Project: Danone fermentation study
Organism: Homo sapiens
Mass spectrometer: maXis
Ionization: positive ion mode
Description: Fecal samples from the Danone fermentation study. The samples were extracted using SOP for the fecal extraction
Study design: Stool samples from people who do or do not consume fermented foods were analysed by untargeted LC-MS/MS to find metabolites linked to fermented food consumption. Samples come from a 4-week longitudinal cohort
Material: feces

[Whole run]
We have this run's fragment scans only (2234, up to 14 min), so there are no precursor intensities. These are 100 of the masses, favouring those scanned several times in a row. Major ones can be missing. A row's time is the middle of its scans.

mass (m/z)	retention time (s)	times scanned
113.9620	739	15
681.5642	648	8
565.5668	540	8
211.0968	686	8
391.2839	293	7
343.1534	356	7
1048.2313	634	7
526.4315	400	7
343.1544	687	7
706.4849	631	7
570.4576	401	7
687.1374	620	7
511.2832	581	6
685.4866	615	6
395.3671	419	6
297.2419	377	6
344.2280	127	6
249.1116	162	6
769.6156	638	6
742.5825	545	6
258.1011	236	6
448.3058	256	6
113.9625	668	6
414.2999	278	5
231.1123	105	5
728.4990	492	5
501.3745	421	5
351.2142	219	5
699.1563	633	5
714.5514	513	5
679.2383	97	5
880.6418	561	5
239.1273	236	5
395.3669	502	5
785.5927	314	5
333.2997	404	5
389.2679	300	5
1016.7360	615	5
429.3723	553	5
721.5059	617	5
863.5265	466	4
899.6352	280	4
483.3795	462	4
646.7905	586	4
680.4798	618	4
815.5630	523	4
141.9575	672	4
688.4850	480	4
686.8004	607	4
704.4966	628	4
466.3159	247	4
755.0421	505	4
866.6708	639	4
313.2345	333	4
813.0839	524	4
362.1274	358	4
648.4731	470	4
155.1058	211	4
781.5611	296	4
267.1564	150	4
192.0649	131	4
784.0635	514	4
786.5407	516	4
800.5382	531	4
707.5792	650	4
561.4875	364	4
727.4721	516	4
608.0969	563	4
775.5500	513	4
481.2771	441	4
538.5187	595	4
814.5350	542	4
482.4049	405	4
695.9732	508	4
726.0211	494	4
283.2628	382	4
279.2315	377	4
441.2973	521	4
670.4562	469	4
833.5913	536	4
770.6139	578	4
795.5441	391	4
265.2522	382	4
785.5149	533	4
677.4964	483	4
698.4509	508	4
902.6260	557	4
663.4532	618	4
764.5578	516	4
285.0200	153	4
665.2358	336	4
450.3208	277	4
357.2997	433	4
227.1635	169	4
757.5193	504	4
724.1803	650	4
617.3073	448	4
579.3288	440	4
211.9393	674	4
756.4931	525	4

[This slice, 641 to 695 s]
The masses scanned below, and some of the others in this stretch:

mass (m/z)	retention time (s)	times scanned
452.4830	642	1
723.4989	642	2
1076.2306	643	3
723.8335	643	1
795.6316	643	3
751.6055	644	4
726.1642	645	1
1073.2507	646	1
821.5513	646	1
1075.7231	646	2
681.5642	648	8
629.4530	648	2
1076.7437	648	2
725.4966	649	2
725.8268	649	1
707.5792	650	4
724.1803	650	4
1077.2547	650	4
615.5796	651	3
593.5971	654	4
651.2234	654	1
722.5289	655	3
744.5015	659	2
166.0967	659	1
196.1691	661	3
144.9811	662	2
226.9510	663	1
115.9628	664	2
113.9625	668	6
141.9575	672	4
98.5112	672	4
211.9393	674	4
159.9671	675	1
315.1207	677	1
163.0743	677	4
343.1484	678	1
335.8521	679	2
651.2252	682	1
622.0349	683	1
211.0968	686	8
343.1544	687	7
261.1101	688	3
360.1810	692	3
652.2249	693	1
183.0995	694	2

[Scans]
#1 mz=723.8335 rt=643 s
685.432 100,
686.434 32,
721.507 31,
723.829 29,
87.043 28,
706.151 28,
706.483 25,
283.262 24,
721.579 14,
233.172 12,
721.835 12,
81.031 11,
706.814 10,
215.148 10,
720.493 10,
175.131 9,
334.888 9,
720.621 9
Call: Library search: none. Formula: undetermined. By mass alone: 87.043 C4H7O2+.

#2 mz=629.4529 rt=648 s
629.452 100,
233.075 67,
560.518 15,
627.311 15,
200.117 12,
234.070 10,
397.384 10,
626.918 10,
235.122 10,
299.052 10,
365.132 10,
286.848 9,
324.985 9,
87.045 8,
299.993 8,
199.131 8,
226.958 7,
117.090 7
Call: Tentative composition C37H61N2O6+. A better scan would help confirm this.

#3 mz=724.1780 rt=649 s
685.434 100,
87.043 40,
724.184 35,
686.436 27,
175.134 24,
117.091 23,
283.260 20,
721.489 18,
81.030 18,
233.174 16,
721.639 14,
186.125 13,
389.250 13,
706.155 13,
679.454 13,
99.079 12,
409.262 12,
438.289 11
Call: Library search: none. Formula: undetermined. By mass alone: 117.091 C6H13O2+, 87.043 C4H7O2+.

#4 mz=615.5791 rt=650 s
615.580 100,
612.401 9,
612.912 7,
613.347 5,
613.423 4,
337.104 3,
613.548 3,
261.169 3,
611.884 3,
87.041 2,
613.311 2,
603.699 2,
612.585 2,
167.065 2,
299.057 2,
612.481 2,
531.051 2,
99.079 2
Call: Tentative composition C38H76N2NaO2+. Another ion of the same compound would help confirm this.

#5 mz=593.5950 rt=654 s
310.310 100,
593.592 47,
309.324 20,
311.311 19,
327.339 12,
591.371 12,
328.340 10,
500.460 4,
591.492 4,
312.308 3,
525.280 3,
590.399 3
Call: [M+H]+ of C38H76N2O2; a weak lead is CCCCCCCCCCCCCCCCCC(=O)NCCNC(=O)CCCCCCCCCCCCCCCCC or something close to it. A better scan would help confirm this.
Assigned peaks: 593.592: precursor; 310.310: C20H40NO+; 309.324: C20H41N2+

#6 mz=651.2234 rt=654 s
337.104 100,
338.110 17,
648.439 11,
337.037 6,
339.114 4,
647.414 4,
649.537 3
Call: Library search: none. Candidate ion formulas, none certain: C29H40NaO15+, score 0.09.

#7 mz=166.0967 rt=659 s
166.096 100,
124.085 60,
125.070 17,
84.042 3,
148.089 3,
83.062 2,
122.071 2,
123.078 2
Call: Ion C8H12N3O+, likely [M+H]+ of C8H11N3O; structure open. Likely class: Organonitrogen compounds. A better scan would help confirm this.
Assigned peaks: 166.096: precursor; 125.070: C6H9N2O+ (C2H3N lost); 124.085: C6H10N3+ (C2H2O lost)

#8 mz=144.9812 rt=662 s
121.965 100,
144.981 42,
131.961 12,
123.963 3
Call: Likely inorganic or metal-containing ion.

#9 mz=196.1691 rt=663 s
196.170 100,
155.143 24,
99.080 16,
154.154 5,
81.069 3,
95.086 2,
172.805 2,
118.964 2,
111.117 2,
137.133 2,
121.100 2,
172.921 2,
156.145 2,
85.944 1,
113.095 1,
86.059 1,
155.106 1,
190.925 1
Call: The ion is C12H22NO+. A better scan would help confirm this.
Assigned peaks: 196.170: precursor; 155.143: C10H19O+ (C2H3N lost); 121.100: C9H13+ (C3H9NO lost); 113.095: C7H13O+ (C5H9N lost); 111.117: C8H15+ (C4H7NO lost); 99.080: C6H11O+ (C6H11N lost); 95.086: C7H11+ (C5H11NO lost); 86.059: C4H8NO+ (C8H14 lost); 81.069: C6H9+ (C6H13NO lost)

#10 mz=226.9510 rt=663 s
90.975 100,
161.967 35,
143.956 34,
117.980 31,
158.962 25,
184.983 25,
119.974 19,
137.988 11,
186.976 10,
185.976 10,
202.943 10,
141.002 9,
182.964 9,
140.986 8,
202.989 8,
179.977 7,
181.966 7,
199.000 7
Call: Likely salt cluster ion.

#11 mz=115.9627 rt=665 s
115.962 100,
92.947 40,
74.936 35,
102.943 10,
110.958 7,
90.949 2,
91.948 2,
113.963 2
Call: Likely inorganic or metal-containing ion. A better scan would help confirm this.

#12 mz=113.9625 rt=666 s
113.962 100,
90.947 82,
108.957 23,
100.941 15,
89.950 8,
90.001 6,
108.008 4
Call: Likely inorganic or metal-containing ion.

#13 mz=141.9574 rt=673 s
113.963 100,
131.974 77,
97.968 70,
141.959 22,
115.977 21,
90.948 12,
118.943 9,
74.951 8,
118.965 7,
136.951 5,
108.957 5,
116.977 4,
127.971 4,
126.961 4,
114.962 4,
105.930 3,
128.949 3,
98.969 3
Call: Likely inorganic or metal-containing ion.

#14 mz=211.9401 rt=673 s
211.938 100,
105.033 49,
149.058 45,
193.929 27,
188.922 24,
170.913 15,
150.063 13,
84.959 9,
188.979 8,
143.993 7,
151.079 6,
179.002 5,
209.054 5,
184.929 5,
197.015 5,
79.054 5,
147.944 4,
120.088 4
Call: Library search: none. Formula: undetermined. Neutral losses: H2O to 193.929.

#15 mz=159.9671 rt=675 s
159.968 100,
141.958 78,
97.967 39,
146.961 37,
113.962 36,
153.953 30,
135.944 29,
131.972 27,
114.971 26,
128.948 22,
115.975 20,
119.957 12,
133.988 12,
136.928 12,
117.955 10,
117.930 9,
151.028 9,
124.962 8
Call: Likely inorganic or metal-containing ion.

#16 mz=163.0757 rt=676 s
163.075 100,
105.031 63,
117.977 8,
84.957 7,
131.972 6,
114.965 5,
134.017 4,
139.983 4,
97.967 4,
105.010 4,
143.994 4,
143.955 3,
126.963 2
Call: The ion is C10H11O2+. A better scan would help confirm this.

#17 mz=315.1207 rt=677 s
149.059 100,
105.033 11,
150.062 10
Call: Likely Diethylene glycol dibenzoate, O=C(OCCOCCOC(=O)c1ccccc1)c1ccccc1 or a close isomer (C18H18O5, [M+H]+).
Assigned peaks: 149.059: C9H9O2+ (C9H10O3 lost); 105.033: C7H5O+
Possible structures for C18H18O5 [M+H]+ (probability): Diethylene glycol dibenzoate, O=C(OCCOCCOC(=O)c1ccccc1)c1ccccc1 (0.42); something else (0.58)

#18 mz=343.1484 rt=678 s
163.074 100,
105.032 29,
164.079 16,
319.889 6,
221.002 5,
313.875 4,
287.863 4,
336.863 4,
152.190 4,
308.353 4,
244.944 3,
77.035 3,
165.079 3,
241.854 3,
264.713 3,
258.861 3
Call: Ion C19H23N2O2S+, likely [M+H]+ of C19H22N2O2S; structure open. A better scan would help confirm this.
Assigned peaks: 163.074: C10H11O2+ (C9H12N2S lost); 105.032: C7H5O+

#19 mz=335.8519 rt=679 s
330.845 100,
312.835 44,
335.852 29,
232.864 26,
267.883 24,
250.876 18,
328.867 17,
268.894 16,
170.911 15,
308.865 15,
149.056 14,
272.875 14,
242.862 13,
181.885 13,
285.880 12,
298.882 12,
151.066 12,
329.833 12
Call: Likely inorganic or metal-containing ion.

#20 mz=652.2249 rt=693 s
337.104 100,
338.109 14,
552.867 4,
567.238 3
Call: Tentative composition C36H36NaO10+. What was isolated is the M+1 isotope of that ion.

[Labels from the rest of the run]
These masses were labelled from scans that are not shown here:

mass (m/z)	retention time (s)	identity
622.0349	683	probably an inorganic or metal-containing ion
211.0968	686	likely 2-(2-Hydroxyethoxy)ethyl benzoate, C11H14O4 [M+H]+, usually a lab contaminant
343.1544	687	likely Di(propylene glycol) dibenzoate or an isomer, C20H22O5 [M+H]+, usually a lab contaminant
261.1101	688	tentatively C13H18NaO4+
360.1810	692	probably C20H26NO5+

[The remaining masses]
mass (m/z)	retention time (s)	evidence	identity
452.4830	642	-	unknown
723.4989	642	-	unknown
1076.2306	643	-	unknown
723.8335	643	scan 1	unknown
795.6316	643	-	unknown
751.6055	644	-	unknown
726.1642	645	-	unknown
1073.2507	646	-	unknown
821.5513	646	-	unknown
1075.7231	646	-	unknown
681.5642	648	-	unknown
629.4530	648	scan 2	tentatively C37H61N2O6+
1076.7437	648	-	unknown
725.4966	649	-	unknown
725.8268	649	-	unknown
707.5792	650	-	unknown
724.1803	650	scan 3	unknown
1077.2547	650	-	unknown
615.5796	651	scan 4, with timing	probably [M+Na]+ of the molecule that gives 593.5971 (C38H76N2O2), usually a lab contaminant
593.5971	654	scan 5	tentatively CCCCCCCCCCCCCCCCCC(=O)NCCNC(=O)CCCCCCCCCCCCCCCCC or an isomer, C38H76N2O2 [M+H]+, usually a lab contaminant
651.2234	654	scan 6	unknown
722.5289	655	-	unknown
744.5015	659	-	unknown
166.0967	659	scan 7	probably C8H11N3O [M+H]+
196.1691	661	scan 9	probably C12H22NO+
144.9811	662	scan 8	probably an inorganic or metal-containing ion
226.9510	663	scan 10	probably a salt cluster ion
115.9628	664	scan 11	probably an inorganic or metal-containing ion
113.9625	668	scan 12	probably an inorganic or metal-containing ion
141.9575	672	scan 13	probably an inorganic or metal-containing ion
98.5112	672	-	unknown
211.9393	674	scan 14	unknown
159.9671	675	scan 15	probably an inorganic or metal-containing ion
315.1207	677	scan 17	likely Diethylene glycol dibenzoate or an isomer, C18H18O5 [M+H]+, usually a lab contaminant
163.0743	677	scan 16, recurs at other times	probably C10H11O2+ (perhaps background, or a peak's tail)
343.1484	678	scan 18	probably C19H22N2O2S [M+H]+
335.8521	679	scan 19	probably an inorganic or metal-containing ion
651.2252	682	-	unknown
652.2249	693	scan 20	perhaps an isotope peak of C36H36NaO10+
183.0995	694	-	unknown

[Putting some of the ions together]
- At 654 s, 2 masses probably come from one molecule, tentatively CCCCCCCCCCCCCCCCCC(=O)NCCNC(=O)CCCCCCCCCCCCCCCCC or an isomer (C38H76N2O2), usually a lab contaminant: 593.5971 [M+H]+ and 615.5796 [M+Na]+.